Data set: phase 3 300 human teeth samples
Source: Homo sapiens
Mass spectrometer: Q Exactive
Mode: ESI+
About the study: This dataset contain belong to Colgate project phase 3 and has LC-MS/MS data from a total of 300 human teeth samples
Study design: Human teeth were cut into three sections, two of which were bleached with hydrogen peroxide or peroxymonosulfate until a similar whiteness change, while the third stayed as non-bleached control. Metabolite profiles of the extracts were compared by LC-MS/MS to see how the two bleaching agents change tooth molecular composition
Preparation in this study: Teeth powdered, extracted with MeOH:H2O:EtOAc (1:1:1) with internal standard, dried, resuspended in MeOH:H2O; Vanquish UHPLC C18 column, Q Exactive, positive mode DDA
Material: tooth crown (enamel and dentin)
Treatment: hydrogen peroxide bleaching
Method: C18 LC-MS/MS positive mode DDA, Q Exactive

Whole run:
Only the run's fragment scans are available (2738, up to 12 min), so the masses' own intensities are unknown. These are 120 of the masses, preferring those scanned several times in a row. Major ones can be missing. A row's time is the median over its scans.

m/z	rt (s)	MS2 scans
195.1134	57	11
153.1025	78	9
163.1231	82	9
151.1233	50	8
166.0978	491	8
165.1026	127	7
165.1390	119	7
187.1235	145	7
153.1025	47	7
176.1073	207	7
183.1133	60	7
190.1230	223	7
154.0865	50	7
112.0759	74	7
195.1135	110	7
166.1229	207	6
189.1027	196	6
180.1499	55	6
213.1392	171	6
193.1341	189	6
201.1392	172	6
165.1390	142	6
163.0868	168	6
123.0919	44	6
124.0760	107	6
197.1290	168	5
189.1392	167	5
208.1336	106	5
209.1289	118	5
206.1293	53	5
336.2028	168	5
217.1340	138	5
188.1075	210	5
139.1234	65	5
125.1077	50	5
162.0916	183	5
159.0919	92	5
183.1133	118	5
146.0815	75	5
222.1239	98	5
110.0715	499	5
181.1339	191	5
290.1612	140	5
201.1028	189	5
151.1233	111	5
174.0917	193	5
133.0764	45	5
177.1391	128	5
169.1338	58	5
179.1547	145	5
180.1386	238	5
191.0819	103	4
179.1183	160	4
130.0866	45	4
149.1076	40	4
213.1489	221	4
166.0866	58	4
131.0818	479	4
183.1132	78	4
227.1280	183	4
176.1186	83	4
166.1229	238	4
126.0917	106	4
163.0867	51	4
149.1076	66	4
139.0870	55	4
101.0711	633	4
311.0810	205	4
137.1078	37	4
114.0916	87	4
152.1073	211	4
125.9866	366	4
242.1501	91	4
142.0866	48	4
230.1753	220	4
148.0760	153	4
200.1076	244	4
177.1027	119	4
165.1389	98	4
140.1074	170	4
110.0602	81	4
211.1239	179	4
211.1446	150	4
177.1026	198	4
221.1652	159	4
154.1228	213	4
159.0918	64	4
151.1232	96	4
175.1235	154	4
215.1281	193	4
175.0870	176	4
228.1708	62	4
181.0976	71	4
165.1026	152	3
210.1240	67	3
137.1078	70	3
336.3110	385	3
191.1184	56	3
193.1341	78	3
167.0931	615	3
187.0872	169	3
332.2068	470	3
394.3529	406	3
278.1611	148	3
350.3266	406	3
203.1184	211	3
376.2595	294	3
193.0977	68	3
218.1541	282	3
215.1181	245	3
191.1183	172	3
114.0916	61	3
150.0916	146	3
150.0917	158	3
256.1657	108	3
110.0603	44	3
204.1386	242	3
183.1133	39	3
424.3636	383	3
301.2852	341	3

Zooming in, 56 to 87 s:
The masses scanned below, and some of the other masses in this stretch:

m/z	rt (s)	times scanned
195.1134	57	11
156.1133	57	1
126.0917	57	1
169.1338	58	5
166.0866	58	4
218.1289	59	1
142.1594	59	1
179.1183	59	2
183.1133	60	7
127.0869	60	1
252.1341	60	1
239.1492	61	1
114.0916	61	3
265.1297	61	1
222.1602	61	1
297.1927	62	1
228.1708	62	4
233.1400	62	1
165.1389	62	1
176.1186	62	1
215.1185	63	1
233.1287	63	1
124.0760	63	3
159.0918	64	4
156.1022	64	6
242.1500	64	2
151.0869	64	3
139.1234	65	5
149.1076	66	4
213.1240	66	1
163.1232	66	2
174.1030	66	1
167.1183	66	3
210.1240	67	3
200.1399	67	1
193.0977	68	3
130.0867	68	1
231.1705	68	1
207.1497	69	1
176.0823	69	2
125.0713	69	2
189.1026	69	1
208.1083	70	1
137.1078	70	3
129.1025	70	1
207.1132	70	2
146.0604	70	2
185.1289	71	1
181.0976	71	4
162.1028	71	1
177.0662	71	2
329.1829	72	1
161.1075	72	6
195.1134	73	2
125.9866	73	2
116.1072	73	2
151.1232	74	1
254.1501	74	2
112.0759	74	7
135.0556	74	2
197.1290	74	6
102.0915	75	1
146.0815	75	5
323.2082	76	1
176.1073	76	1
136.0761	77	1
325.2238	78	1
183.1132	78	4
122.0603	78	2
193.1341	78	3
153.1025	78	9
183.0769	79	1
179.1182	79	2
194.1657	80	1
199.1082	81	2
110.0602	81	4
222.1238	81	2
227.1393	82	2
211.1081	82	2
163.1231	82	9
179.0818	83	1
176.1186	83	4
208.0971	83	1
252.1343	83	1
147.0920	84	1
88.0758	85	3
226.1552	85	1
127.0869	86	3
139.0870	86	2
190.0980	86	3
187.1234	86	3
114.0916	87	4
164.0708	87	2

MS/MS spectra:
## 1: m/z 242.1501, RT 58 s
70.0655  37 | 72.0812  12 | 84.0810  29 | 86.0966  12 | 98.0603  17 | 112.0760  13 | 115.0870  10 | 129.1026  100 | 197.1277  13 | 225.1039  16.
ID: Composition C11H20N3O3+; not identified further.
Peaks: 129.1026 = C6H13N2O+ loss of C5H7NO2; 115.0870 = C5H11N2O+ loss of C6H9NO2; 112.0760 = C6H10NO+ loss of C5H10N2O2; 98.0603 = C5H8NO+ loss of C6H12N2O2; 86.0966 = C5H12N+ loss of C6H8N2O3; 84.0810 = C5H10N+ loss of C6H10N2O3; 72.0812 = C4H10N+ loss of C7H10N2O3; 70.0655 = C4H8N+ loss of C7H12N2O3

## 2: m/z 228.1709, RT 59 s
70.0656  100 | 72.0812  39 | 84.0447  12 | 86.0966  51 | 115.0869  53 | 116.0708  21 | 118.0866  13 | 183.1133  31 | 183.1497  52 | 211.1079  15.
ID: Composition C11H22N3O2+; not identified further.
Peaks: 183.1497 = C10H19N2O+ loss of CH3NO; 183.1133 = C9H15N2O2+ loss of C2H7N; 118.0866 = C5H12NO2+ loss of C6H10N2; 116.0708 = C5H10NO2+ loss of C6H12N2; 115.0869 = C5H11N2O+ loss of C6H11NO; 86.0966 = C5H12N+ loss of C6H10N2O2; 84.0447 = C4H6NO+ loss of C7H16N2O; 72.0812 = C4H10N+ loss of C7H12N2O2; 70.0656 = C4H8N+ loss of C7H14N2O2

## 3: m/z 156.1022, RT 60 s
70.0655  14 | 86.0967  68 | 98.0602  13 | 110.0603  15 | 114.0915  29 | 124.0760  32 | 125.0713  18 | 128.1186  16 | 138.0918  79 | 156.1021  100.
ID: Likely formula C8H13NO2 ([M+H]+, ion C8H14NO2+).
Peaks: 156.1021 = C8H14NO2+ (precursor); 138.0918 = C8H12NO+ loss of H2O; 124.0760 = C7H10NO+ loss of CH4O; 114.0915 = C6H12NO+ loss of C2H2O; 110.0603 = C6H8NO+ loss of C2H6O; 98.0602 = C5H8NO+ loss of C3H6O; 86.0967 = C5H12N+ loss of C3H2O2; 70.0655 = C4H8N+ loss of C4H6O2

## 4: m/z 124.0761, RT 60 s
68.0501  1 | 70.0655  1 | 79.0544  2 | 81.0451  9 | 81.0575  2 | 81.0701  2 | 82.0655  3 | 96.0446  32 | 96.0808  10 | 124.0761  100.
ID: Composition C7H10NO+; not identified further.
Peaks: 124.0761 = C7H10NO+ (precursor); 96.0808 = C6H10N+ loss of CO; 96.0446 = C5H6NO+ loss of C2H4; 82.0655 = C5H8N+ loss of C2H2O; 81.0701 = C6H9+ loss of HNCO; 79.0544 = C6H7+ loss of CH3NO; 70.0655 = C4H8N+ loss of C3H2O; 68.0501 = C4H6N+ loss of C3H4O

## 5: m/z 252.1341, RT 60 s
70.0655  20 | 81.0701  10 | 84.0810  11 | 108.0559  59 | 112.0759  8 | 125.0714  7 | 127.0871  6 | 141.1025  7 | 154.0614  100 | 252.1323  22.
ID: Likely formula C12H17N3O3 ([M+H]+, ion C12H18N3O3+).
Peaks: 252.1323 = C12H18N3O3+ (precursor); 154.0614 = C6H8N3O2+ loss of C6H10O; 141.1025 = C7H13N2O+ loss of C5H5NO2; 127.0871 = C6H11N2O+ loss of C6H7NO2; 125.0714 = C6H9N2O+ loss of C6H9NO2; 112.0759 = C6H10NO+ loss of C6H8N2O2; 108.0559 = C5H6N3+ loss of C7H12O3; 84.0810 = C5H10N+ loss of C7H8N2O3; 81.0701 = C6H9+ loss of C6H9N3O3; 70.0655 = C4H8N+ loss of C8H10N2O3

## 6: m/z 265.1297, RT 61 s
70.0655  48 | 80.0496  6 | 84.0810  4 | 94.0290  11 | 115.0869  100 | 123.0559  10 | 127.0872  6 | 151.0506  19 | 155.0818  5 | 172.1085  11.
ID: Likely formula C12H16N4O3 ([M+H]+, ion C12H17N4O3+).
Peaks: 172.1085 = C7H14N3O2+ loss of C5H3NO; 155.0818 = C7H11N2O2+ loss of C5H6N2O; 151.0506 = C7H7N2O2+ loss of C5H10N2O; 127.0872 = C6H11N2O+ loss of C6H6N2O2; 123.0559 = C6H7N2O+ loss of C6H10N2O2; 115.0869 = C5H11N2O+ loss of C7H6N2O2; 94.0290 = C5H4NO+ loss of C7H13N3O2; 84.0810 = C5H10N+ loss of C7H7N3O3; 80.0496 = C5H6N+ loss of C7H11N3O3; 70.0655 = C4H8N+ loss of C8H9N3O3

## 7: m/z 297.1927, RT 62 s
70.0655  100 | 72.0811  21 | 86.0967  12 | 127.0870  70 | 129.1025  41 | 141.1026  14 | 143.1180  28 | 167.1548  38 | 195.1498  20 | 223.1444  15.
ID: Likely formula C14H24N4O3 ([M+H]+, ion C14H25N4O3+).
Peaks: 223.1444 = C12H19N2O2+ loss of C2H6N2O; 195.1498 = C11H19N2O+ loss of C3H6N2O2; 167.1548 = C10H19N2+ loss of C4H6N2O3; 143.1180 = C7H15N2O+ loss of C7H10N2O2; 141.1026 = C7H13N2O+ loss of C7H12N2O2; 129.1025 = C6H13N2O+ loss of C8H12N2O2; 127.0870 = C6H11N2O+ loss of C8H14N2O2; 86.0967 = C5H12N+; 72.0811 = C4H10N+; 70.0655 = C4H8N+

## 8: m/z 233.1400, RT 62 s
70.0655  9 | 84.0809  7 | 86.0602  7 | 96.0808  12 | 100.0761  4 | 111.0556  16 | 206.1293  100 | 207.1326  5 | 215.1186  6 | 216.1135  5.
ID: Composition C12H17N4O+; not identified further.
Peaks: 216.1135 = C12H14N3O+ loss of NH3; 206.1293 = C11H16N3O+ loss of HCN; 111.0556 = C5H7N2O+ loss of C7H10N2; 100.0761 = C5H10NO+ loss of C7H7N3; 96.0808 = C6H10N+ loss of C6H7N3O; 86.0602 = C4H8NO+ loss of C8H9N3; 84.0809 = C5H10N+ loss of C7H7N3O; 70.0655 = C4H8N+ loss of C8H9N3O

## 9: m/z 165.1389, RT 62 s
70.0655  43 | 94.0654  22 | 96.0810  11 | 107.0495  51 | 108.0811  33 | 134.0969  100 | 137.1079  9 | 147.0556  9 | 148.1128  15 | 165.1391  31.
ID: Composition C10H17N2+; not identified further.
Candidates for C10H16N2 [M+H]+, with the chance of each: 1-methyl-2-(1-methylpyrrolidin-2-yl)pyrrole, CN1CCCC1c1cccn1C, p=10%; other, p=90%
Peaks: 165.1391 = C10H17N2+ (precursor); 148.1128 = C10H14N+ loss of NH3; 137.1079 = C8H13N2+ loss of C2H4; 134.0969 = C9H12N+ loss of CH5N; 108.0811 = C7H10N+ loss of C3H7N; 96.0810 = C6H10N+ loss of C4H7N; 94.0654 = C6H8N+ loss of C4H9N; 70.0655 = C4H8N+ loss of C6H9N

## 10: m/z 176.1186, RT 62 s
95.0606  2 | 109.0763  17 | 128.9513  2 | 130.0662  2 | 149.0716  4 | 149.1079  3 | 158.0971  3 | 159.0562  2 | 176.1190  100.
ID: Composition C10H14N3+; not identified further.
Peaks: 176.1190 = C10H14N3+ (precursor); 149.1079 = C9H13N2+ loss of HCN; 130.0662 = C9H8N+ loss of CH6N2; 109.0763 = C6H9N2+ loss of C4H5N; 95.0606 = C5H7N2+ loss of C5H7N

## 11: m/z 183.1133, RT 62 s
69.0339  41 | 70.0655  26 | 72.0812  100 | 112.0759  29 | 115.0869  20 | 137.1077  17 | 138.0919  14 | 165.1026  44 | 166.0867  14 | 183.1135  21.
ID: Composition C9H15N2O2+; not identified further.
Peaks: 183.1135 = C9H15N2O2+ (precursor); 166.0867 = C9H12NO2+ loss of NH3; 165.1026 = C9H13N2O+ loss of H2O; 138.0919 = C8H12NO+ loss of CH3NO; 137.1077 = C8H13N2+ loss of CH2O2; 115.0869 = C5H11N2O+ loss of C4H4O; 112.0759 = C6H10NO+ loss of C3H5NO; 72.0812 = C4H10N+ loss of C5H5NO2; 70.0655 = C4H8N+ loss of C5H7NO2; 69.0339 = C4H5O+ loss of C5H10N2O

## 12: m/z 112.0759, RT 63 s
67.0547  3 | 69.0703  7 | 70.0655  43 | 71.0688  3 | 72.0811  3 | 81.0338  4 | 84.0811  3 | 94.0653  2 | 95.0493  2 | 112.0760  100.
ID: Composition C6H10NO+; not identified further.
Peaks: 112.0760 = C6H10NO+ (precursor); 95.0493 = C6H7O+ loss of NH3; 84.0811 = C5H10N+ loss of CO; 81.0338 = C5H5O+ loss of CH5N; 70.0655 = C4H8N+ loss of C2H2O; 69.0703 = C5H9+ loss of HNCO; 67.0547 = C5H7+ loss of CH3NO

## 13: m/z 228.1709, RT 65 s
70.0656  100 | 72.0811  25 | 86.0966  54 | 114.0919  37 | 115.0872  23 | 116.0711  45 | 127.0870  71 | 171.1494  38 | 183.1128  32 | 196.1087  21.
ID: Ion formula probably C11H22N3O2+.
Peaks: 183.1128 = C9H15N2O2+ loss of C2H7N; 171.1494 = C9H19N2O+ loss of C2H3NO; 127.0870 = C6H11N2O+ loss of C5H11NO; 116.0711 = C5H10NO2+ loss of C6H12N2; 115.0872 = C5H11N2O+ loss of C6H11NO; 114.0919 = C6H12NO+ loss of C5H10N2O; 86.0966 = C5H12N+ loss of C6H10N2O2; 72.0811 = C4H10N+ loss of C7H12N2O2; 70.0656 = C4H8N+ loss of C7H14N2O2

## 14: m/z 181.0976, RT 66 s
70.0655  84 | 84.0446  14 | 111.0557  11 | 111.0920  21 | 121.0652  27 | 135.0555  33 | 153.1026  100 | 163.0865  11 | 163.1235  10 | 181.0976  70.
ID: Composition C9H13N2O2+; not identified further.
Peaks: 181.0976 = C9H13N2O2+ (precursor); 163.0865 = C9H11N2O+ loss of H2O; 153.1026 = C8H13N2O+ loss of CO; 135.0555 = C7H7N2O+ loss of C2H6O; 121.0652 = C8H9O+ loss of CH4N2O; 111.0920 = C6H11N2+ loss of C3H2O2; 111.0557 = C5H7N2O+ loss of C4H6O; 84.0446 = C4H6NO+ loss of C5H7NO; 70.0655 = C4H8N+ loss of C5H5NO2

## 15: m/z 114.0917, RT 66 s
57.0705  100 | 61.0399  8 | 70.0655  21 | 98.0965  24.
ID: Composition C6H12NO+; not identified further.
Peaks: 70.0655 = C4H8N+ loss of C2H4O; 57.0705 = C4H9+ loss of C2H3NO

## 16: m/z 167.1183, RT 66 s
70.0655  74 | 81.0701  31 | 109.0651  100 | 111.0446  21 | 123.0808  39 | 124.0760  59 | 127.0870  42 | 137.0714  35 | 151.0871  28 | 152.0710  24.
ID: Composition C9H15N2O+; not identified further.
Peaks: 151.0871 = C8H11N2O+ loss of CH4; 137.0714 = C7H9N2O+ loss of C2H6; 127.0870 = C6H11N2O+ loss of C3H4; 124.0760 = C7H10NO+ loss of C2H5N; 123.0808 = C8H11O+ loss of CH4N2; 109.0651 = C7H9O+ loss of C2H6N2; 81.0701 = C6H9+ loss of C3H6N2O; 70.0655 = C4H8N+ loss of C5H7NO

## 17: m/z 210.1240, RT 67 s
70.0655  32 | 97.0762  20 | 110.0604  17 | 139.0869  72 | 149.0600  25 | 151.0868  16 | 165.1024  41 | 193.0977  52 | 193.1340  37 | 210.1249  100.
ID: Composition C10H16N3O2+; not identified further.
Peaks: 210.1249 = C10H16N3O2+ (precursor); 193.0977 = C10H13N2O2+ loss of NH3; 165.1024 = C9H13N2O+ loss of CH3NO; 151.0868 = C8H11N2O+ loss of C2H5NO; 149.0600 = C9H9O2+ loss of CH7N3; 139.0869 = C7H11N2O+ loss of C3H5NO; 110.0604 = C6H8NO+ loss of C4H8N2O; 97.0762 = C5H9N2+ loss of C5H7NO2; 70.0655 = C4H8N+ loss of C6H8N2O2

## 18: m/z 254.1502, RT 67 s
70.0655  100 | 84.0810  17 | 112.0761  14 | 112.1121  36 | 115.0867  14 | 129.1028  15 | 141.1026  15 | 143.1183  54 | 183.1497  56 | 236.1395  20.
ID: Likely formula C12H19N3O3 ([M+H]+, ion C12H20N3O3+).
Peaks: 236.1395 = C12H18N3O2+ loss of H2O; 183.1497 = C10H19N2O+ loss of C2HNO2; 143.1183 = C7H15N2O+ loss of C5H5NO2; 141.1026 = C7H13N2O+ loss of C5H7NO2; 129.1028 = C6H13N2O+ loss of C6H7NO2; 115.0867 = C5H11N2O+ loss of C7H9NO2; 112.1121 = C7H14N+ loss of C5H6N2O3; 112.0761 = C6H10NO+ loss of C6H10N2O2; 84.0810 = C5H10N+ loss of C7H10N2O3; 70.0655 = C4H8N+ loss of C8H12N2O3

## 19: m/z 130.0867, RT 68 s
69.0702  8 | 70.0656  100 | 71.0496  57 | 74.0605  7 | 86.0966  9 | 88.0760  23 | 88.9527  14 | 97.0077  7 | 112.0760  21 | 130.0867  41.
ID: Likely formula C6H11NO2 ([M+H]+, ion C6H12NO2+).
Peaks: 130.0867 = C6H12NO2+ (precursor); 112.0760 = C6H10NO+ loss of H2O; 88.0760 = C4H10NO+ loss of C2H2O; 86.0966 = C5H12N+ loss of CO2; 74.0605 = C3H8NO+ loss of C3H4O; 71.0496 = C4H7O+ loss of C2H5NO; 70.0656 = C4H8N+ loss of C2H4O2; 69.0702 = C5H9+ loss of CH3NO2

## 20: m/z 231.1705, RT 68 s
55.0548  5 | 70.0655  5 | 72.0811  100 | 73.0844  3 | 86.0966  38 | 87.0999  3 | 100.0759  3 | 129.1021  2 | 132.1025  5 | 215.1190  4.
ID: Likely formula C11H22N2O3 ([M+H]+, ion C11H23N2O3+).
Candidates for C11H22N2O3 [M+H]+, with the chance of each: Valylleucine, CC(C)CC(NC(=O)C(N)C(C)C)C(=O)O, p=8%; ValylIsoleucine, CCC(C)C(NC(=O)C(N)C(C)C)C(=O)O, p=5%; other, p=87%
Peaks: 132.1025 = C6H14NO2+ loss of C5H9NO; 86.0966 = C5H12N+ loss of C6H11NO3; 72.0811 = C4H10N+ loss of C7H13NO3; 70.0655 = C4H8N+ loss of C7H15NO3; 55.0548 = C4H7+ loss of C7H16N2O3

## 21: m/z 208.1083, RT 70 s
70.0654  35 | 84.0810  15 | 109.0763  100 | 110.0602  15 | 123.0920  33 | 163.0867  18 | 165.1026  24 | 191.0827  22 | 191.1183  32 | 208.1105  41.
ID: Ion formula probably C10H14N3O2+.
Peaks: 208.1105 = C10H14N3O2+ (precursor); 191.0827 = C10H11N2O2+ loss of NH3; 165.1026 = C9H13N2O+ loss of HNCO; 163.0867 = C9H11N2O+ loss of CH3NO; 123.0920 = C7H11N2+ loss of C3H3NO2; 110.0602 = C6H8NO+ loss of C4H6N2O; 109.0763 = C6H9N2+ loss of C4H5NO2; 84.0810 = C5H10N+ loss of C5H4N2O2; 70.0654 = C4H8N+ loss of C6H6N2O2

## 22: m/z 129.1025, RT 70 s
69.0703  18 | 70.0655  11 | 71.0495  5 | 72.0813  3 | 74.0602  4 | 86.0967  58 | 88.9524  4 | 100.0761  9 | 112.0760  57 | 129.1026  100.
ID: Composition C6H13N2O+; not identified further.
Peaks: 129.1026 = C6H13N2O+ (precursor); 112.0760 = C6H10NO+ loss of NH3; 100.0761 = C5H10NO+ loss of CH3N; 86.0967 = C5H12N+ loss of HNCO; 74.0602 = C3H8NO+ loss of C3H5N; 72.0813 = C4H10N+ loss of C2H3NO; 71.0495 = C4H7O+ loss of C2H6N2; 70.0655 = C4H8N+ loss of C2H5NO; 69.0703 = C5H9+ loss of CH4N2O

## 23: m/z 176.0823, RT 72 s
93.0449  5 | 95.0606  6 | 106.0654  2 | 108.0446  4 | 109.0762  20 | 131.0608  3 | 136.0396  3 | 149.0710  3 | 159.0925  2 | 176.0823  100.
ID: Composition C9H10N3O+; not identified further.
Peaks: 176.0823 = C9H10N3O+ (precursor); 149.0710 = C8H9N2O+ loss of HCN; 131.0608 = C8H7N2+ loss of CH3NO; 109.0762 = C6H9N2+ loss of C3HNO; 108.0446 = C6H6NO+ loss of C3H4N2; 106.0654 = C7H8N+ loss of C2H2N2O; 95.0606 = C5H7N2+ loss of C4H3NO; 93.0449 = C5H5N2+ loss of C4H5NO

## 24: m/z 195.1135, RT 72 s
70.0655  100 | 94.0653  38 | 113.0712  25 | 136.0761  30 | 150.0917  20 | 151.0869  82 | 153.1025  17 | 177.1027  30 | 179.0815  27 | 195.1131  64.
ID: Composition C10H15N2O2+; not identified further.
Peaks: 195.1131 = C10H15N2O2+ (precursor); 179.0815 = C9H11N2O2+ loss of CH4; 177.1027 = C10H13N2O+ loss of H2O; 153.1025 = C8H13N2O+ loss of C2H2O; 151.0869 = C8H11N2O+ loss of C2H4O; 150.0917 = C9H12NO+ loss of CH3NO; 136.0761 = C8H10NO+ loss of C2H5NO; 113.0712 = C5H9N2O+ loss of C5H6O; 94.0653 = C6H8N+ loss of C4H7NO2; 70.0655 = C4H8N+ loss of C6H7NO2

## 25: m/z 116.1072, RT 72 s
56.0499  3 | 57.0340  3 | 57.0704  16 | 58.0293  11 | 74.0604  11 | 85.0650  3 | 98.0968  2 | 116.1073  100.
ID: Composition C6H14NO+; not identified further.
Peaks: 116.1073 = C6H14NO+ (precursor); 98.0968 = C6H12N+ loss of H2O; 85.0650 = C5H9O+ loss of CH5N; 74.0604 = C3H8NO+ loss of C3H6; 58.0293 = C2H4NO+ loss of C4H10; 57.0704 = C4H9+ loss of C2H5NO; 57.0340 = C3H5O+ loss of C3H9N; 56.0499 = C3H6N+ loss of C3H8O

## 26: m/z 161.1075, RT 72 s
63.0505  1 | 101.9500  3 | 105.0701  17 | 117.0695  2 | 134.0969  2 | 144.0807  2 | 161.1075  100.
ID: Likely formula C10H12N2 ([M+H]+, ion C10H13N2+).
Candidates, with the chance of each: glycinexylidide, Cc1cccc(C)c1NC(=O)CN as [M+H-H2O]+, p=15%; 1-(methylideneamino)-2-(2-methylphenyl)ethenamine, C=NC(N)=Cc1ccccc1C as [M+H]+, p=3%; other, p=82%
Peaks: 161.1075 = C10H13N2+ (precursor); 144.0807 = C10H10N+ loss of NH3; 134.0969 = C9H12N+ loss of HCN; 117.0695 = C9H9+ loss of CH4N2; 105.0701 = C8H9+ loss of C2H4N2

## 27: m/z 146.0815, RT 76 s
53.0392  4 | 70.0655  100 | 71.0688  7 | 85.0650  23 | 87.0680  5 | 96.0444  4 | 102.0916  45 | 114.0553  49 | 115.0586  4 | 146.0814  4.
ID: Composition C6H12NO3+; not identified further.
Peaks: 146.0814 = C6H12NO3+ (precursor); 114.0553 = C5H8NO2+ loss of CH4O; 102.0916 = C5H12NO+ loss of CO2; 96.0444 = C5H6NO+; 85.0650 = C5H9O+ loss of CH3NO2; 70.0655 = C4H8N+ loss of C2H4O3; 53.0392 = C4H5+ loss of C2H7NO3

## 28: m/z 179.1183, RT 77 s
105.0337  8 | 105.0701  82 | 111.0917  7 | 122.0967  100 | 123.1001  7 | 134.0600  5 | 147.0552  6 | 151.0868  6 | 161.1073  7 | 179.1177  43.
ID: Composition C10H15N2O+; not identified further.
Peaks: 179.1177 = C10H15N2O+ (precursor); 161.1073 = C10H13N2+ loss of H2O; 151.0868 = C8H11N2O+ loss of C2H4; 134.0600 = C8H8NO+ loss of C2H7N; 122.0967 = C8H12N+ loss of C2H3NO; 111.0917 = C6H11N2+ loss of C4H4O; 105.0701 = C8H9+ loss of C2H6N2O; 105.0337 = C7H5O+ loss of C3H10N2

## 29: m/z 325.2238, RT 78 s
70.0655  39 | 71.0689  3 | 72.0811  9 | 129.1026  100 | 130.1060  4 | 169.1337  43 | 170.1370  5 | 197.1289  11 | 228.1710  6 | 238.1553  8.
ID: Likely formula C16H28N4O3 ([M+H]+, ion C16H29N4O3+).
Candidates for C16H28N4O3 [M+H]+, with the chance of each: CC(C)C(NC(=O)C1CCCN1)C(=O)NCC(=O)N1CCCC1 (in silico), p=15%; other, p=85%
Peaks: 238.1553 = C12H20N3O2+ loss of C4H9NO; 228.1710 = C11H22N3O2+ loss of C5H7NO; 197.1289 = C10H17N2O2+ loss of C6H12N2O; 169.1337 = C9H17N2O+ loss of C7H12N2O2; 129.1026 = C6H13N2O+ loss of C10H16N2O2; 72.0811 = C4H10N+; 70.0655 = C4H8N+

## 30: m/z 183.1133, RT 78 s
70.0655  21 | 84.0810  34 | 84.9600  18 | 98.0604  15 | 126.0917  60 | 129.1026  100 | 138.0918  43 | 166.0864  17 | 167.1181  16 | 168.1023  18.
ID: Likely formula C9H14N2O2 ([M+H]+, ion C9H15N2O2+).
Peaks: 166.0864 = C9H12NO2+ loss of NH3; 138.0918 = C8H12NO+ loss of CH3NO; 129.1026 = C6H13N2O+ loss of C3H2O; 126.0917 = C7H12NO+ loss of C2H3NO; 98.0604 = C5H8NO+ loss of C4H7NO; 84.0810 = C5H10N+ loss of C4H5NO2; 70.0655 = C4H8N+ loss of C5H7NO2

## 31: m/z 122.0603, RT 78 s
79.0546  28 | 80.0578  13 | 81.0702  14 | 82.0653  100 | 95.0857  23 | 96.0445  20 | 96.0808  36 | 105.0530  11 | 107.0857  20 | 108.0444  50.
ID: Composition C7H8NO+; not identified further.
Peaks: 108.0444 = C6H6NO+ loss of CH2; 96.0445 = C5H6NO+ loss of C2H2; 79.0546 = C6H7+ loss of HNCO

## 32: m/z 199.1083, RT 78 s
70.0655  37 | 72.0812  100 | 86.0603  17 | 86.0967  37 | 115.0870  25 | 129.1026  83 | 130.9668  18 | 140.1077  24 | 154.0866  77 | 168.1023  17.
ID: Composition C9H15N2O3+; not identified further.
Peaks: 154.0866 = C8H12NO2+ loss of CH3NO; 140.1077 = C8H14NO+ loss of CHNO2; 129.1026 = C6H13N2O+ loss of C3H2O2; 115.0870 = C5H11N2O+ loss of C4H4O2; 86.0967 = C5H12N+ loss of C4H3NO3; 86.0603 = C4H8NO+ loss of C5H7NO2; 72.0812 = C4H10N+ loss of C5H5NO3; 70.0655 = C4H8N+ loss of C5H7NO3

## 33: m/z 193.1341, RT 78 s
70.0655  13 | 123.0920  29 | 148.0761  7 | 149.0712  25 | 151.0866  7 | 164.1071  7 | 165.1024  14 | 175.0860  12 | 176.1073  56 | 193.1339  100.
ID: Composition C11H17N2O+; not identified further.
Peaks: 193.1339 = C11H17N2O+ (precursor); 176.1073 = C11H14NO+ loss of NH3; 165.1024 = C9H13N2O+ loss of C2H4; 164.1071 = C10H14NO+ loss of CH3N; 151.0866 = C8H11N2O+ loss of C3H6; 149.0712 = C8H9N2O+ loss of C3H8; 148.0761 = C9H10NO+ loss of C2H7N; 123.0920 = C7H11N2+ loss of C4H6O; 70.0655 = C4H8N+ loss of C7H9NO

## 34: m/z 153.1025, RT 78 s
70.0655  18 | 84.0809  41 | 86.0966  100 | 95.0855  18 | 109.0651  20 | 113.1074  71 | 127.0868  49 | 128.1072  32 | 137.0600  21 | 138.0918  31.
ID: Composition C8H13N2O+; not identified further.
Peaks: 127.0868 = C6H11N2O+ loss of C2H2; 109.0651 = C7H9O+ loss of CH4N2; 95.0855 = C7H11+ loss of CH2N2O; 86.0966 = C5H12N+ loss of C3HNO; 84.0809 = C5H10N+ loss of C3H3NO; 70.0655 = C4H8N+ loss of C4H5NO

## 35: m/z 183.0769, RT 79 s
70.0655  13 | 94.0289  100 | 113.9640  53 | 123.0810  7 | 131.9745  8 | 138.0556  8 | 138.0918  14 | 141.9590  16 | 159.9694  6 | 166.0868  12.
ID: Likely formula C8H10N2O3 ([M+H]+, ion C8H11N2O3+).
Candidates for C8H10N2O3 [M+H]+, with the chance of each: 2-(1H-pyrrole-2-carbonylamino)propanoic acid, CC(NC(=O)c1ccc[nH]1)C(=O)O, p=14%; other, p=86%
Peaks: 138.0556 = C7H8NO2+ loss of CH3NO; 94.0289 = C5H4NO+ loss of C3H7NO2; 70.0655 = C4H8N+ loss of C4H3NO3

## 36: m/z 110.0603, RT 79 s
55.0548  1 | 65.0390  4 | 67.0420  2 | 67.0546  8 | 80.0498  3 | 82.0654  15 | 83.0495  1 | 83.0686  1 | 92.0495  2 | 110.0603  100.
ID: Composition C6H8NO+; not identified further.
Peaks: 110.0603 = C6H8NO+ (precursor); 92.0495 = C6H6N+ loss of H2O; 83.0495 = C5H7O+ loss of HCN; 82.0654 = C5H8N+ loss of CO; 80.0498 = C5H6N+ loss of CH2O; 67.0546 = C5H7+ loss of HNCO; 65.0390 = C5H5+ loss of CH3NO; 55.0548 = C4H7+ loss of C2HNO

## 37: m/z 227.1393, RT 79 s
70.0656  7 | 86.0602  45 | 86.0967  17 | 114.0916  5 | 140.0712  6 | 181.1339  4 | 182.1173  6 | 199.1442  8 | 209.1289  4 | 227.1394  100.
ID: Level 3: C11H18N2O3 | [M+H]+ | cyclo(L-Leu-L-4-Hyp) or isomer | C12CC(O)CN1C(=O)C(CC(C)C)NC2=O.
Peaks: 227.1394 = C11H19N2O3+ (precursor); 199.1442 = C10H19N2O2+ loss of CO; 182.1173 = C10H16NO2+ loss of CH3NO; 181.1339 = C10H17N2O+ loss of CH2O2; 114.0916 = C6H12NO+ loss of C5H7NO2; 86.0967 = C5H12N+ loss of C6H7NO3; 86.0602 = C4H8NO+ loss of C7H11NO2; 70.0656 = C4H8N+ loss of C7H11NO3

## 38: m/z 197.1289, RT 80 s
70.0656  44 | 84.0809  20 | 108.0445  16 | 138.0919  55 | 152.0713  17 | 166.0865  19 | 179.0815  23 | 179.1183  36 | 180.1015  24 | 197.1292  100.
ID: Composition C10H17N2O2+; not identified further. Possibly formed in the source.
Peaks: 197.1292 = C10H17N2O2+ (precursor); 180.1015 = C10H14NO2+ loss of NH3; 179.1183 = C10H15N2O+ loss of H2O; 166.0865 = C9H12NO2+ loss of CH5N; 152.0713 = C8H10NO2+ loss of C2H7N; 138.0919 = C8H12NO+ loss of C2H5NO; 108.0445 = C6H6NO+ loss of C4H11NO; 84.0809 = C5H10N+ loss of C5H7NO2; 70.0656 = C4H8N+ loss of C6H9NO2

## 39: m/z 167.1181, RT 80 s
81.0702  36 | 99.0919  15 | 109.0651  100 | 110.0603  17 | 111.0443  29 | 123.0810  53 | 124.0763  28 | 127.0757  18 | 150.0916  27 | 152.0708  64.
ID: Composition C9H15N2O+; not identified further.
Peaks: 150.0916 = C9H12NO+ loss of NH3; 124.0763 = C7H10NO+ loss of C2H5N; 123.0810 = C8H11O+ loss of CH4N2; 110.0603 = C6H8NO+ loss of C3H7N; 109.0651 = C7H9O+ loss of C2H6N2; 99.0919 = C5H11N2+ loss of C4H4O; 81.0702 = C6H9+ loss of C3H6N2O

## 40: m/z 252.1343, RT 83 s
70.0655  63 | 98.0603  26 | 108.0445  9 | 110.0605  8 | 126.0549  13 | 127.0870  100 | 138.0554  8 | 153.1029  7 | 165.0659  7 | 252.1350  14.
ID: Likely formula C12H17N3O3 ([M+H]+, ion C12H18N3O3+).
Peaks: 252.1350 = C12H18N3O3+ (precursor); 165.0659 = C8H9N2O2+ loss of C4H9NO; 153.1029 = C8H13N2O+ loss of C4H5NO2; 138.0554 = C7H8NO2+ loss of C5H10N2O; 127.0870 = C6H11N2O+ loss of C6H7NO2; 126.0549 = C6H8NO2+ loss of C6H10N2O; 110.0605 = C6H8NO+ loss of C6H10N2O2; 108.0445 = C6H6NO+ loss of C6H12N2O2; 98.0603 = C5H8NO+ loss of C7H10N2O2; 70.0655 = C4H8N+ loss of C8H10N2O3

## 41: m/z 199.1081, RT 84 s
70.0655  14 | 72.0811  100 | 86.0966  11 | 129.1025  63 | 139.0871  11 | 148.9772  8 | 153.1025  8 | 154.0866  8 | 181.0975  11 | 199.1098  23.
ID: Composition C9H15N2O3+; not identified further.
Peaks: 199.1098 = C9H15N2O3+ (precursor); 181.0975 = C9H13N2O2+ loss of H2O; 154.0866 = C8H12NO2+ loss of CH3NO; 153.1025 = C8H13N2O+ loss of CH2O2; 139.0871 = C7H11N2O+ loss of C2H4O2; 129.1025 = C6H13N2O+ loss of C3H2O2; 86.0966 = C5H12N+ loss of C4H3NO3; 72.0811 = C4H10N+ loss of C5H5NO3; 70.0655 = C4H8N+ loss of C5H7NO3

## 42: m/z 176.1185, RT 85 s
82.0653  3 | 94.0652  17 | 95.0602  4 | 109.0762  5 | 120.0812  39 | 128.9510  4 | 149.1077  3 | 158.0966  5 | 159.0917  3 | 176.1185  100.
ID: Composition C10H14N3+; not identified further.
Peaks: 176.1185 = C10H14N3+ (precursor); 159.0917 = C10H11N2+ loss of NH3; 149.1077 = C9H13N2+ loss of HCN; 120.0812 = C8H10N+ loss of C2H4N2; 109.0762 = C6H9N2+ loss of C4H5N; 95.0602 = C5H7N2+ loss of C5H7N; 94.0652 = C6H8N+ loss of C4H6N2; 82.0653 = C5H8N+ loss of C5H6N2

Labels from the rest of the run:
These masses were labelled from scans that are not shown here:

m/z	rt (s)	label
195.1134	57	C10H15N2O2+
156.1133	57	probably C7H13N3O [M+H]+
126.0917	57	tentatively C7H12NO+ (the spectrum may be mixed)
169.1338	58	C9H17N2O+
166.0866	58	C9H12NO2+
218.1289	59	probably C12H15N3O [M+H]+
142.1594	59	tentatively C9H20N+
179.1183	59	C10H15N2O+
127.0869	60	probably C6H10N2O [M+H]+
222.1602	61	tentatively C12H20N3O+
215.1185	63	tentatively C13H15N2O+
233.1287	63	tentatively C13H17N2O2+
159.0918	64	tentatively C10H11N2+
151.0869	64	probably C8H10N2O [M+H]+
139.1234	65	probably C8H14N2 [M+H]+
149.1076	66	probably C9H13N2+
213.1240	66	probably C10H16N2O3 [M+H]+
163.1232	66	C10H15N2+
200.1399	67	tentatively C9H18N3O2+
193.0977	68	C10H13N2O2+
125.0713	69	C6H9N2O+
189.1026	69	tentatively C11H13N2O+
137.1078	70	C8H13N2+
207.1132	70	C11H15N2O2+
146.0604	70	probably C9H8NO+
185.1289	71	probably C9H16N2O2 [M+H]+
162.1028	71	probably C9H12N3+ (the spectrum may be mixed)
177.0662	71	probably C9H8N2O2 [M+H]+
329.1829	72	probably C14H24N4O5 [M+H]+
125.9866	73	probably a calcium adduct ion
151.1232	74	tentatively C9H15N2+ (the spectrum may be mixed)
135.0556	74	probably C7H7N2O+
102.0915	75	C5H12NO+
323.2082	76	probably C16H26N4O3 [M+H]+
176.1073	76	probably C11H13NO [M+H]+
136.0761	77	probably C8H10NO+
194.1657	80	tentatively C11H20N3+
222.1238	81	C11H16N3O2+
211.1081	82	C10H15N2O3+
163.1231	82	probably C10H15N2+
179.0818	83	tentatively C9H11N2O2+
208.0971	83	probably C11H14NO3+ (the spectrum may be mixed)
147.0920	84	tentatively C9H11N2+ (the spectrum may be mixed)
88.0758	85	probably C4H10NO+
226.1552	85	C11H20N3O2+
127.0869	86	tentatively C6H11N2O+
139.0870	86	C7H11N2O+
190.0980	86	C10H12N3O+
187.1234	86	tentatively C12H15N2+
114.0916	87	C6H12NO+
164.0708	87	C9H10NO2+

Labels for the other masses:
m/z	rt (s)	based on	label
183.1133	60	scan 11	C9H15N2O2+
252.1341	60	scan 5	probably C12H17N3O3 [M+H]+
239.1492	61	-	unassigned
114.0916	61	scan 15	C6H12NO+
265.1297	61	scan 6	probably C12H16N4O3 [M+H]+
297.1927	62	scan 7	probably C14H24N4O3 [M+H]+
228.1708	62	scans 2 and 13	C11H22N3O2+
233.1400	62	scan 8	C12H17N4O+
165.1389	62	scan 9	C10H17N2+
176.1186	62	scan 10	C10H14N3+
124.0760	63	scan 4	C7H10NO+
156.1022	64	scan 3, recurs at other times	probably C8H13NO2 [M+H]+ (perhaps background, or a peak's tail)
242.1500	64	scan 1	C11H20N3O3+
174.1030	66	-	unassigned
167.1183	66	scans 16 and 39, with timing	probably [M+H-H2O]+ of the molecule that gives 185.1289 (C9H16N2O2)
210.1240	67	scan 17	C10H16N3O2+
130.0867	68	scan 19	probably C6H11NO2 [M+H]+
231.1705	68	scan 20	probably C11H22N2O3 [M+H]+
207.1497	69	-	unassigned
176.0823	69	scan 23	C9H10N3O+
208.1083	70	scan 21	tentatively C10H14N3O2+
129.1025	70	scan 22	C6H13N2O+
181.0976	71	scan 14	C9H13N2O2+
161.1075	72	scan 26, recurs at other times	probably C10H12N2 [M+H]+ (perhaps background, or a peak's tail)
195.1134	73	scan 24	C10H15N2O2+
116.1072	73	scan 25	C6H14NO+
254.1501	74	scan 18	probably C12H19N3O3 [M+H]+
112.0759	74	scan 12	C6H10NO+
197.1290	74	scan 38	C10H17N2O2+
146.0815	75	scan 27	C6H12NO3+
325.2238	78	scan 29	probably C16H28N4O3 [M+H]+
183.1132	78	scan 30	probably C9H14N2O2 [M+H]+
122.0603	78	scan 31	C7H8NO+
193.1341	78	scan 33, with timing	probably [M+NH4]+ of the molecule that gives 176.1073 (C11H13NO)
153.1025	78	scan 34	C8H13N2O+
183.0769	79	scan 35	probably C8H10N2O3 [M+H]+
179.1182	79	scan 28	C10H15N2O+
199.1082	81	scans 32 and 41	C9H15N2O3+
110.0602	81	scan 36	C6H8NO+
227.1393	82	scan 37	tentatively cyclo(L-Leu-L-4-Hyp) or an isomer, C11H18N2O3 [M+H]+
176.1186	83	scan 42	C10H14N3+
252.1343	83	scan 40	probably C12H17N3O3 [M+H]+

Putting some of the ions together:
- At 71 s, 2 masses probably come from one molecule, C9H16N2O2: 185.1289 [M+H]+ and 167.1183 [M+H-H2O]+.
- At 76 s, 2 masses probably come from one molecule, C11H13NO: 176.1073 [M+H]+ and 193.1341 [M+NH4]+.